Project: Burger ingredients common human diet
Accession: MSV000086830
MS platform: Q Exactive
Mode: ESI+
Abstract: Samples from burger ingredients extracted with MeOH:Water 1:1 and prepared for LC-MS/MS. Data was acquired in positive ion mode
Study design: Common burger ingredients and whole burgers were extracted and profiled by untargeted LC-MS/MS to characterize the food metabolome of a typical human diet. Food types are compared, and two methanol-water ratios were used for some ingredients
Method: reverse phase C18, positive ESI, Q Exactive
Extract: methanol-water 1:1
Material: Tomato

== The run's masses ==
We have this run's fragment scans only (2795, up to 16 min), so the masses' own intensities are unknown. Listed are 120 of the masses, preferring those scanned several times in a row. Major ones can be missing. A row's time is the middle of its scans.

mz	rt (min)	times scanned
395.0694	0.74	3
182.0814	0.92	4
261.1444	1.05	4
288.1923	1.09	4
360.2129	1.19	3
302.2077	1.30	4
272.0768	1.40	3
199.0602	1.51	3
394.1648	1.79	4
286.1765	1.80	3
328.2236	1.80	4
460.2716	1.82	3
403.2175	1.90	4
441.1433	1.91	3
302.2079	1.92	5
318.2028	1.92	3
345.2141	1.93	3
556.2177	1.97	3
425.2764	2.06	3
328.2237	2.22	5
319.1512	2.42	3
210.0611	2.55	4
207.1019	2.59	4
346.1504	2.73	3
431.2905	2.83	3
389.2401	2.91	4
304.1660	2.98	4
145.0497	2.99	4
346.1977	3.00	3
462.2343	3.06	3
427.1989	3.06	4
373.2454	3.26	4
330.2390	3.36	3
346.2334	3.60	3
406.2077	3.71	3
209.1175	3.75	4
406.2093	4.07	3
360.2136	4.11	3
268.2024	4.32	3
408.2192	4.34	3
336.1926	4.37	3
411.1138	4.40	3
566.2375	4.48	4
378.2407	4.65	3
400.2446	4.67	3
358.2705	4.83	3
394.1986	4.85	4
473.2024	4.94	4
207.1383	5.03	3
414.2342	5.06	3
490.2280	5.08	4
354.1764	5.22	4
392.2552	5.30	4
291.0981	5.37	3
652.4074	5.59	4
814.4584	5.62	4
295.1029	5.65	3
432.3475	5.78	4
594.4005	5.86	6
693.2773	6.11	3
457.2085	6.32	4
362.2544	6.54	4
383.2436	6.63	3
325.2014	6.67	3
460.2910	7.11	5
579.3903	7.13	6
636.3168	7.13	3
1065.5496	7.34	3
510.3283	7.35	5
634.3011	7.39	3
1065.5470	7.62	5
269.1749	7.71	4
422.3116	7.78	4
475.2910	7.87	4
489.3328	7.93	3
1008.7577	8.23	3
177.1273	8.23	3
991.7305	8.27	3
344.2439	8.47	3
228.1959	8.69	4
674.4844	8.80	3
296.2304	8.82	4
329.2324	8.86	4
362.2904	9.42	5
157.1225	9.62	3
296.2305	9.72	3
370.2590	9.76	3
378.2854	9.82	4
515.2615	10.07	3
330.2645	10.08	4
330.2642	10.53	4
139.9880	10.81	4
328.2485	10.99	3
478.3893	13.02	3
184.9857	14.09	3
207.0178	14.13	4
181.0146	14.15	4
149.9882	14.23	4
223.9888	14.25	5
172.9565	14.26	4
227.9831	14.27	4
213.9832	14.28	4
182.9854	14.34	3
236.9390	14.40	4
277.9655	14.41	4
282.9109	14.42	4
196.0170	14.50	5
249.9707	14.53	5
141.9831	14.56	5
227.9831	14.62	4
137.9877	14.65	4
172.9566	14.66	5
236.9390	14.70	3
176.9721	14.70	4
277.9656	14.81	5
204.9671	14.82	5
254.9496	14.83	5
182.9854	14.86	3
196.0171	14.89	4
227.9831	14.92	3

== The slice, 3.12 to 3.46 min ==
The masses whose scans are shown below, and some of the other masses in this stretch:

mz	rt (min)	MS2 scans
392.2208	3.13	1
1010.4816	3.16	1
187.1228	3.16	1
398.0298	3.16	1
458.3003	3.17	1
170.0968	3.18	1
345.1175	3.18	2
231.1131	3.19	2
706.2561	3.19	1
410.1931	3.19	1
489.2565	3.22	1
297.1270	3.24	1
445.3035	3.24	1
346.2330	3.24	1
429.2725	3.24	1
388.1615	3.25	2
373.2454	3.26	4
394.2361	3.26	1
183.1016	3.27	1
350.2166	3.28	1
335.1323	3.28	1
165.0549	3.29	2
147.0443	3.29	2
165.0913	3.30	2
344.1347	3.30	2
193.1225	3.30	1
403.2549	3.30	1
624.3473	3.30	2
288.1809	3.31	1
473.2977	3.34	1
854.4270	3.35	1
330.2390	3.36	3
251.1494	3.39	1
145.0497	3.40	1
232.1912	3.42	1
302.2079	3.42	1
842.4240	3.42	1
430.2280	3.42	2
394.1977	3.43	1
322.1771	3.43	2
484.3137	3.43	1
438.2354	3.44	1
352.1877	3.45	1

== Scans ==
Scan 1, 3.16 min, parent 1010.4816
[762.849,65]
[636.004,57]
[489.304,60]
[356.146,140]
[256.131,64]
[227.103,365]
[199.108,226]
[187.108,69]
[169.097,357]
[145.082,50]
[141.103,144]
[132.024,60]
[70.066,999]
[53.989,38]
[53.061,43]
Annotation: Small ions: 169.097 C8H13N2O2+, 141.103 C7H13N2O+, 70.066 C4H8N+. Possible markers: 70.066 (proline immonium).

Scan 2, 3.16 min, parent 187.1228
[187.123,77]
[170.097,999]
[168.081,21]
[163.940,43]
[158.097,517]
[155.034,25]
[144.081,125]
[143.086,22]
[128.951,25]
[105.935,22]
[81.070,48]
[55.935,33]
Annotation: C12H15N2+; most likely C12H14N2 as [M+H]+. No structure assigned. Estimated probability 0.99.
Peak assignments:
- m/z 187.123 C12H15N2+ precursor
- m/z 170.097 C12H12N+ (NH3 lost)
- m/z 158.097 C11H12N+ (CH3N lost)
- m/z 144.081 C10H10N+ (C2H5N lost)
- m/z 81.070 C6H9+ (C6H6N2 lost)

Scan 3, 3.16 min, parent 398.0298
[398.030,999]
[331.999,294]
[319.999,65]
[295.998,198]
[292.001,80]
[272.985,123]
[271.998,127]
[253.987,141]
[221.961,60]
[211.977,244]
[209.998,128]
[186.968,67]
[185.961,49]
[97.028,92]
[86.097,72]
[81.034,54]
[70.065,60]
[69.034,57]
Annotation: Small ions: 97.028 C5H5O2+, 86.097 C5H12N+, 81.034 C5H5O+, 70.065 C4H8N+, 69.034 C4H5O+. Possible markers: 86.097 (leucine or isoleucine immonium), 70.065 (proline immonium).

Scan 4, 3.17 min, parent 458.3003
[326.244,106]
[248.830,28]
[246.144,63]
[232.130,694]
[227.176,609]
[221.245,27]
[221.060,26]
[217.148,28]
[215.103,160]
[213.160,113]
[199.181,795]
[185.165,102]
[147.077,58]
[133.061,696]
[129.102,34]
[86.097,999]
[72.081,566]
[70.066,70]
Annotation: C21H40N5O6+; most likely C21H39N5O6 as [M+H]+. No structure assigned. Estimated probability 0.92. Class: Polypeptides.
Peak assignments:
- m/z 326.244 C17H32N3O3+ (C4H8N2O3 lost)
- m/z 246.144 C10H20N3O4+
- m/z 232.130 C9H18N3O4+
- m/z 227.176 C12H23N2O2+
- m/z 215.103 C9H15N2O4+
- m/z 213.160 C11H21N2O2+
- m/z 199.181 C11H23N2O+
- m/z 185.165 C10H21N2O+
- m/z 147.077 C5H11N2O3+
- m/z 133.061 C4H9N2O3+
- m/z 86.097 C5H12N+
- m/z 72.081 C4H10N+
- m/z 70.066 C4H8N+

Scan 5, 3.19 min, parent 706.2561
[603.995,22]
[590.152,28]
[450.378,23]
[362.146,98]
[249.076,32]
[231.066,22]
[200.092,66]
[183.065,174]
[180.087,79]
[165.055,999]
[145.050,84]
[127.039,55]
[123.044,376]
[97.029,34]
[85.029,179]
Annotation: C30H44NO18+; most likely C30H40O18 as [M+NH4]+. No structure assigned. Estimated probability 0.88.
Peak assignments:
- m/z 362.146 C15H24NO9+
- m/z 200.092 C9H14NO4+
- m/z 183.065 C9H11O4+
- m/z 180.087 C6H14NO5+
- m/z 165.055 C9H9O3+
- m/z 145.050 C6H9O4+
- m/z 127.039 C6H7O3+
- m/z 123.044 C7H7O2+
- m/z 85.029 C4H5O2+

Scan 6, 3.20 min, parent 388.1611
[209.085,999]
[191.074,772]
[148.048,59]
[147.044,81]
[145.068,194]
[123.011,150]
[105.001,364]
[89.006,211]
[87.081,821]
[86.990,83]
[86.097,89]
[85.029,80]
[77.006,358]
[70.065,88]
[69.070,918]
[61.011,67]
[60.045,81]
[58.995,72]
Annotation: Formula candidates: C18H30NO4S2+ 0.19. Small ions: 87.081 C5H11O+, 86.097 C5H12N+, 85.029 C4H5O2+, 70.065 C4H8N+, 69.070 C5H9+, 60.045 C2H6NO+.

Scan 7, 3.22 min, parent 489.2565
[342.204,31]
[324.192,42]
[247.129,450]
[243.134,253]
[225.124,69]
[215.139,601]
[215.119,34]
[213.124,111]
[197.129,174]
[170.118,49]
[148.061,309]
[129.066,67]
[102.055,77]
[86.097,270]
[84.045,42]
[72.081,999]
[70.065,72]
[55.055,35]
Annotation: C21H37N4O9+; most likely C21H36N4O9 as [M+H]+. No structure assigned. Estimated probability 1.00. Class: Polypeptides.
Chance of each structure for C21H36N4O9 [M+H]+:
- CC(C)CC(NC(=O)C(N)CCC(=O)O)C(=O)NC(C(=O)NC(CCC(=O)O)C(=O)O)C(C)C (in silico): 6%
- CCC(C)C(NC(=O)C(N)CCC(=O)O)C(=O)NC(C(=O)NC(CCC(=O)O)C(=O)O)C(C)C (in silico): 4%
- not listed: 90%
Peak assignments:
- m/z 324.192 C16H26N3O4+ (C5H11NO5 lost)
- m/z 247.129 C10H19N2O5+
- m/z 243.134 C11H19N2O4+
- m/z 225.124 C11H17N2O3+
- m/z 215.139 C10H19N2O3+
- m/z 213.124 C10H17N2O3+
- m/z 197.129 C10H17N2O2+
- m/z 170.118 C9H16NO2+
- m/z 148.061 C5H10NO4+
- m/z 129.066 C5H9N2O2+
- m/z 102.055 C4H8NO2+
- m/z 86.097 C5H12N+
- m/z 84.045 C4H6NO+
- m/z 72.081 C4H10N+
- m/z 70.065 C4H8N+

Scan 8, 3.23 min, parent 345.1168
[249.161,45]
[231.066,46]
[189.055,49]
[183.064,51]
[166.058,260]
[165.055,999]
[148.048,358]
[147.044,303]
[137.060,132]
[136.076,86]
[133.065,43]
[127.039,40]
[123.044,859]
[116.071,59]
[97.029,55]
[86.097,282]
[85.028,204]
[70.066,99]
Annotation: Small ions: 136.076 C8H10NO+, 123.044 C7H7O2+, 116.071 C5H10NO2+, 97.029 C5H5O2+, 86.097 C5H12N+, 85.028 C4H5O2+, 70.066 C4H8N+. Possible markers: 86.097 (leucine or isoleucine immonium).

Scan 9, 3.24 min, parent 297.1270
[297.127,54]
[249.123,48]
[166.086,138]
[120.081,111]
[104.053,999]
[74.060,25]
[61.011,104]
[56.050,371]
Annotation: H-Met-Phe-OH, C14H20N2O3S, [M+H]+, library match (level 2). SMILES NC(CCSC)C(=O)NC(Cc1ccccc1)C(=O)O. (Organic acids and derivatives / Carboxylic acids and derivatives).
Peak assignments:
- m/z 297.127 C14H21N2O3S+ precursor
- m/z 249.123 C13H17N2O3+ (CH4S lost)
- m/z 166.086 C9H12NO2+ (piece *NC(Cc1ccccc1)C(=O)O)
- m/z 120.081 C8H10N+ phenylalanine immonium
- m/z 104.053 C4H10NS+ (piece *C(N)CCSC)
- m/z 74.060 C3H8NO+
- m/z 61.011 C2H5S+
- m/z 56.050 C3H6N+

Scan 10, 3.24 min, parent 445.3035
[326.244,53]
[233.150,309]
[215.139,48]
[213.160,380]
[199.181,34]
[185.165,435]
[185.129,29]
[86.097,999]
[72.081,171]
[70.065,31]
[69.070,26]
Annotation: C21H41N4O6+; most likely C21H40N4O6 as [M+H]+. No structure assigned. Estimated probability 0.98.
Peak assignments:
- m/z 326.244 C17H32N3O3+ (C4H9NO3 lost)
- m/z 233.150 C10H21N2O4+
- m/z 215.139 C10H19N2O3+
- m/z 213.160 C11H21N2O2+
- m/z 185.165 C10H21N2O+
- m/z 86.097 C5H12N+
- m/z 72.081 C4H10N+

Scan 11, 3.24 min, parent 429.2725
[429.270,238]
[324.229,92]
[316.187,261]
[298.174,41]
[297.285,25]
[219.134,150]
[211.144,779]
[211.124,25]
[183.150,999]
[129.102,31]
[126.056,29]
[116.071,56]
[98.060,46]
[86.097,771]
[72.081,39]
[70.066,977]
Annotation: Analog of diprotin A (CCC(C)C(N)C(=O)N1CCCC1C(=O)NC(C(=O)O)C(C)CC); mass difference +87.0320, +C3H5NO2. That gives C20H36N4O6 ([M+H]+). Treat the relationship as a lead only.
Peak assignments:
- m/z 429.270 C20H37N4O6+ precursor
- m/z 316.187 C14H26N3O5+ (C6H11NO lost)
- m/z 219.134 C9H19N2O4+
- m/z 211.144 C11H19N2O2+
- m/z 183.150 C10H19N2O+
- m/z 129.102 C6H13N2O+
- m/z 126.056 C6H8NO2+
- m/z 116.071 C5H10NO2+
- m/z 98.060 C5H8NO+
- m/z 86.097 C5H12N+
- m/z 72.081 C4H10N+
- m/z 70.066 C4H8N+

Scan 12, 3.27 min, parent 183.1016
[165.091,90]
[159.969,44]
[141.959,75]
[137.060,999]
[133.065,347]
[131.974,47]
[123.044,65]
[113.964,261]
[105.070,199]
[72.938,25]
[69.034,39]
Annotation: [M+H]+ of C10H14O3; best candidate, uncertain: Dihydroconiferyl alcohol, COc1cc(CCCO)ccc1O. Estimated probability 0.68. Class: Phenols.
Chance of each structure for C10H14O3 [M+H]+:
- Dihydroconiferyl alcohol, COc1cc(CCCO)ccc1O: 68%
- 5-(3-Hydroxypropyl)-2-methoxyphenol, COc1ccc(CCCO)cc1O: 6%
- not listed: 26%
Peak assignments:
- m/z 165.091 C10H13O2+ (H2O lost)
- m/z 137.060 C8H9O2+ (C2H6O lost)
- m/z 133.065 C9H9O+
- m/z 123.044 C7H7O2+ (C3H8O lost)
- m/z 105.070 C8H9+ (C2H6O3 lost)

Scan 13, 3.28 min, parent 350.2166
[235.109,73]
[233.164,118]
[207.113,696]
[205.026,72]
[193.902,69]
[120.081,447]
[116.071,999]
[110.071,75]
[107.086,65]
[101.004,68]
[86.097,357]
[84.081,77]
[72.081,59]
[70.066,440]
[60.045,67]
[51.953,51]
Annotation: Small ions: 120.081 C8H10N+, 116.071 C5H10NO2+, 107.086 C8H11+, 86.097 C5H12N+, 84.081 C5H10N+, 72.081 C4H10N+, 70.066 C4H8N+, 60.045 C2H6NO+. Possible markers: 120.081 (phenylalanine immonium), 86.097 (leucine or isoleucine immonium), 70.066 (proline immonium).

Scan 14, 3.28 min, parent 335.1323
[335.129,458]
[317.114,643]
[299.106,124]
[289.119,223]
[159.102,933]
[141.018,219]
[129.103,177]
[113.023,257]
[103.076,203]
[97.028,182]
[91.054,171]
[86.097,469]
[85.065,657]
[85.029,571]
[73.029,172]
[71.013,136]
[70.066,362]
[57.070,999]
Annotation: Small ions: 159.102 C8H15O3+, 141.018 C6H5O4+, 129.103 C6H13N2O+, 113.023 C5H5O3+, 103.076 C5H11O2+, 97.028 C5H5O2+, 91.054 C7H7+, 86.097 C5H12N+, 85.065 C5H9O+, 85.029 C4H5O2+, 73.029 C3H5O2+, 71.013 C3H3O2+, 70.066 C4H8N+, 57.070 C4H9+. Possible markers: 91.054 (benzyl or tropylium), 86.097 (leucine or isoleucine immonium), 70.066 (proline immonium).

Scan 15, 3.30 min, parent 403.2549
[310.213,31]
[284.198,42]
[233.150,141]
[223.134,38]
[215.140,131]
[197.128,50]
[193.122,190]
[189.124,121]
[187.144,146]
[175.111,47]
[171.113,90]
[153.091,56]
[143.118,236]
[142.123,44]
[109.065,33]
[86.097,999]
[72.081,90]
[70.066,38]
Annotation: C18H35N4O6+; most likely C18H34N4O6 as [M+H]+. No structure assigned. Estimated probability 0.95. Class: Polypeptides.
Peak assignments:
- m/z 233.150 C10H21N2O4+ (C8H14N2O2 lost)
- m/z 215.140 C10H19N2O3+ (C8H16N2O3 lost)
- m/z 197.128 C10H17N2O2+
- m/z 193.122 C12H17O2+
- m/z 189.124 C8H17N2O3+
- m/z 187.144 C9H19N2O2+
- m/z 175.111 C12H15O+
- m/z 171.113 C8H15N2O2+
- m/z 153.091 C9H13O2+
- m/z 143.118 C7H15N2O+
- m/z 142.123 C8H16NO+
- m/z 86.097 C5H12N+
- m/z 72.081 C4H10N+

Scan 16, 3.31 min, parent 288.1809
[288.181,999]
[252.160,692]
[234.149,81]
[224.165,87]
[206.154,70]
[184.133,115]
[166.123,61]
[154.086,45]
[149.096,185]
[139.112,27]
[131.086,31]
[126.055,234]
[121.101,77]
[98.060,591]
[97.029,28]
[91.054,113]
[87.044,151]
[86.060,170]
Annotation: C14H26NO5+; most likely C14H25NO5 as [M+H]+. No structure assigned. Estimated probability 0.88.
Peak assignments:
- m/z 288.181 C14H26NO5+ precursor
- m/z 252.160 C14H22NO3+ (2 H2O lost)
- m/z 234.149 C14H20NO2+ (3 H2O lost)
- m/z 224.165 C13H22NO2+ (CH2O2 + H2O lost)
- m/z 206.154 C13H20NO+
- m/z 184.133 C10H18NO2+ (C4H8O3 lost)
- m/z 166.123 C10H16NO+ (C4H10O4 lost)
- m/z 154.086 C8H12NO2+ (C6H14O3 lost)
- m/z 149.096 C10H13O+
- m/z 131.086 C10H11+
- m/z 126.055 C6H8NO2+ (C8H18O3 lost)
- m/z 121.101 C9H13+ (C5H13NO5 lost)
- m/z 98.060 C5H8NO+ (C9H18O4 lost)
- m/z 97.029 C5H5O2+ (C9H21NO3 lost)
- m/z 91.054 C7H7+
- m/z 87.044 C4H7O2+
- m/z 86.060 C4H8NO+

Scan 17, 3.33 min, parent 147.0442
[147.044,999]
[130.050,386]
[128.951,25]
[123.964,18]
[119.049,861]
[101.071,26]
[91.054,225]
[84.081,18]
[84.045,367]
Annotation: Composition C9H7O2+; not identified further. Estimated probability 1.00.
Peak assignments:
- m/z 147.044 C9H7O2+ precursor
- m/z 119.049 C8H7O+ (CO lost)
- m/z 91.054 C7H7+ (C2O2 lost)

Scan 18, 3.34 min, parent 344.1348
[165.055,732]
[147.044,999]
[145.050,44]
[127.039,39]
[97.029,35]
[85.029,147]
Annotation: C15H22NO8+; most likely C15H18O8 as [M+NH4]+. No structure assigned. Estimated probability 1.00. Class: Organooxygen compounds.
Peak assignments:
- m/z 165.055 C9H9O3+ (C6H13NO5 lost)
- m/z 147.044 C9H7O2+ (C6H15NO6 lost)
- m/z 145.050 C6H9O4+ (C9H13NO4 lost)
- m/z 85.029 C4H5O2+

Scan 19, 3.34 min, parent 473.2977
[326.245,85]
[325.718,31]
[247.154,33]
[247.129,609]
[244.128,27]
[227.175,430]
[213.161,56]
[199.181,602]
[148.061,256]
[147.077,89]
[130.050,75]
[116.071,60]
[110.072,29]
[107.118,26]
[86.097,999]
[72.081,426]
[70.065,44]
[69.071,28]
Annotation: C22H41N4O7+; most likely C22H40N4O7 as [M+H]+. No structure assigned. Estimated probability 0.96.
Peak assignments:
- m/z 247.129 C10H19N2O5+
- m/z 227.175 C12H23N2O2+
- m/z 213.161 C11H21N2O2+
- m/z 199.181 C11H23N2O+
- m/z 148.061 C5H10NO4+
- m/z 147.077 C5H11N2O3+
- m/z 130.050 C5H8NO3+
- m/z 116.071 C5H10NO2+
- m/z 86.097 C5H12N+
- m/z 72.081 C4H10N+
- m/z 70.065 C4H8N+

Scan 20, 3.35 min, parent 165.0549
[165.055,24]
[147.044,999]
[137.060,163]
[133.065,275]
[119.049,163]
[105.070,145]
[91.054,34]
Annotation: Composition C9H9O3+; not identified further. Estimated probability 1.00. Class: Cinnamic acids and derivatives.
Peak assignments:
- m/z 165.055 C9H9O3+ precursor
- m/z 147.044 C9H7O2+ (H2O lost)
- m/z 137.060 C8H9O2+ (CO lost)
- m/z 119.049 C8H7O+ (CH2O2 lost)

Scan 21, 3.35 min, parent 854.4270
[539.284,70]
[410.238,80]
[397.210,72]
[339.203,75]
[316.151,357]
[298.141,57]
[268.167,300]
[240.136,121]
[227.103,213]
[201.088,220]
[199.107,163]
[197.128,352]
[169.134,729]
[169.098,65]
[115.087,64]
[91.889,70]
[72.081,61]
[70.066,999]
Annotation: Small ions: 169.134 C9H17N2O+, 115.087 C5H11N2O+, 72.081 C4H10N+, 70.066 C4H8N+. Possible markers: 70.066 (proline immonium).

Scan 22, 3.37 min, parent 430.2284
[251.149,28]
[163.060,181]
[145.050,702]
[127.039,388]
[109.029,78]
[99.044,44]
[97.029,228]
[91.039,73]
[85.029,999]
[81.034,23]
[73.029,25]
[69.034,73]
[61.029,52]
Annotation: C17H36NO11+; most likely C17H32O11 as [M+NH4]+. No structure assigned. Estimated probability 0.93. Class: Fatty Acyls.
Chance of each structure for C17H32O11 [M+NH4]+:
- CCCCCOC1OC(CO)C(OC2OC(CO)C(O)C(O)C2O)C(O)C1O: 7%
- CCCC(C)OC1OC(COC2OC(CO)C(O)C(O)C2O)C(O)C(O)C1O: 4%
- Isopentyl gentiobioside, CC(C)CCOC1OC(COC2OC(CO)C(O)C(O)C2O)C(O)C(O)C1O: 3%
- not listed: 86%
Peak assignments:
- m/z 163.060 C6H11O5+
- m/z 145.050 C6H9O4+
- m/z 127.039 C6H7O3+
- m/z 109.029 C6H5O2+
- m/z 99.044 C5H7O2+
- m/z 97.029 C5H5O2+
- m/z 91.039 C3H7O3+
- m/z 85.029 C4H5O2+
- m/z 69.034 C4H5O+
- m/z 61.029 C2H5O2+

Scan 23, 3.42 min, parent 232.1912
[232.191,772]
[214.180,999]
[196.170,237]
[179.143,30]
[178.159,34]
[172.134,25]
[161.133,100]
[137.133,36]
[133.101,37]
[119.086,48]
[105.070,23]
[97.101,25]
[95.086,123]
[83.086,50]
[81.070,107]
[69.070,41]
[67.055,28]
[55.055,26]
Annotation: C12H26NO3+; most likely C12H25NO3 as [M+H]+. No structure assigned. Estimated probability 0.80.
Peak assignments:
- m/z 232.191 C12H26NO3+ precursor
- m/z 214.180 C12H24NO2+ (H2O lost)
- m/z 196.170 C12H22NO+ (2 H2O lost)
- m/z 161.133 C12H17+
- m/z 119.086 C9H11+
- m/z 95.086 C7H11+
- m/z 83.086 C6H11+ (C6H15NO3 lost)
- m/z 81.070 C6H9+
- m/z 69.070 C5H9+ (C7H17NO3 lost)

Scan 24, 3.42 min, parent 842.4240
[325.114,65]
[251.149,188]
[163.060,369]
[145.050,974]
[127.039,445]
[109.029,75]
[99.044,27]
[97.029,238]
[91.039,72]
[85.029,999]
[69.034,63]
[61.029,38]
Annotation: Comes out with scan 22, and together they fit one molecule, C17H32O11, as [M+NH4]+ there and [2M+NH4]+ here. The ion is then C34H68NO22+.
Peak assignments:
- m/z 325.114 C12H21O10+
- m/z 251.149 C11H23O6+
- m/z 163.060 C6H11O5+
- m/z 145.050 C6H9O4+
- m/z 127.039 C6H7O3+
- m/z 109.029 C6H5O2+
- m/z 97.029 C5H5O2+
- m/z 91.039 C3H7O3+
- m/z 85.029 C4H5O2+
- m/z 69.034 C4H5O+

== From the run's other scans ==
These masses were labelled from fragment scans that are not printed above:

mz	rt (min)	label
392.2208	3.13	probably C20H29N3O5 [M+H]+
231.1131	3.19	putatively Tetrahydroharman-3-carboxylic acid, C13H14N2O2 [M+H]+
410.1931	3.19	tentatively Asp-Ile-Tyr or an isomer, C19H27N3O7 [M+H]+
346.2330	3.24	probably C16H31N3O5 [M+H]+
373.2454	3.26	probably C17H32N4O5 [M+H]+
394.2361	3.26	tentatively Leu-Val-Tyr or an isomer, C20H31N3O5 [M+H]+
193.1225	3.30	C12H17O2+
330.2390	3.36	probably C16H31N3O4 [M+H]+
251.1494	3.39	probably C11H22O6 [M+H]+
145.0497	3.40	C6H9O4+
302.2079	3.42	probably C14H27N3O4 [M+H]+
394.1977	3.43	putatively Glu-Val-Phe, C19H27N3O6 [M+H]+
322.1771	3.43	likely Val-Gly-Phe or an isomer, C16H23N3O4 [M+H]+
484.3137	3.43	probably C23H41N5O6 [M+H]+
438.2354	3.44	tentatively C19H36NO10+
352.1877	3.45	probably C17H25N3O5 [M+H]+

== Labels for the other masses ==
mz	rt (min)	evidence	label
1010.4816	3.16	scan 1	no label
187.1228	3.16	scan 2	probably C12H14N2 [M+H]+
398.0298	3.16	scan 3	no label
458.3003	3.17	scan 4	probably C21H39N5O6 [M+H]+
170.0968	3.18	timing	probably [M+H-NH3]+ of the molecule that gives 187.1228 (C12H14N2)
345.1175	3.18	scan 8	no label
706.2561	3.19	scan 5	probably C30H40O18 [M+NH4]+
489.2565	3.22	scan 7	probably C21H36N4O9 [M+H]+
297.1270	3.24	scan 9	putatively H-Met-Phe-OH, C14H20N2O3S [M+H]+
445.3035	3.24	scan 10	probably C21H40N4O6 [M+H]+
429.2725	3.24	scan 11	probably C20H36N4O6 [M+H]+
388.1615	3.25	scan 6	no label
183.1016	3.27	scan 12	tentatively Dihydroconiferyl alcohol, C10H14O3 [M+H]+
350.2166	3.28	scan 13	no label
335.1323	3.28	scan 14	no label
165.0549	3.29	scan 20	C9H9O3+
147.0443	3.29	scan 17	C9H7O2+
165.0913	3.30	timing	probably [M+H-H2O]+ of the molecule that gives 183.1016 (tentatively Dihydroconiferyl alcohol)
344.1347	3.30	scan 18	probably C15H18O8 [M+NH4]+
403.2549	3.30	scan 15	probably C18H34N4O6 [M+H]+
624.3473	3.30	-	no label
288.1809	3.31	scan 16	probably C14H25NO5 [M+H]+
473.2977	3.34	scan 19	probably C22H40N4O7 [M+H]+
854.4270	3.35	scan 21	no label
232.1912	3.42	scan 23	probably C12H25NO3 [M+H]+
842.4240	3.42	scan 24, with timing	probably [2M+NH4]+ of the molecule that gives 430.2280 (C17H32O11)
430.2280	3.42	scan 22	probably C17H32O11 [M+NH4]+

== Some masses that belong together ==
- At 3.16 min, 2 masses probably come from one molecule, C12H14N2: 187.1228 [M+H]+ and 170.0968 [M+H-NH3]+.
- At 3.27 min, 2 masses probably come from one molecule, tentatively Dihydroconiferyl alcohol (C10H14O3): 183.1016 [M+H]+ and 165.0913 [M+H-H2O]+.
- At 3.42 min, 2 masses probably come from one molecule, C17H32O11: 430.2280 [M+NH4]+ and 842.4240 [2M+NH4]+.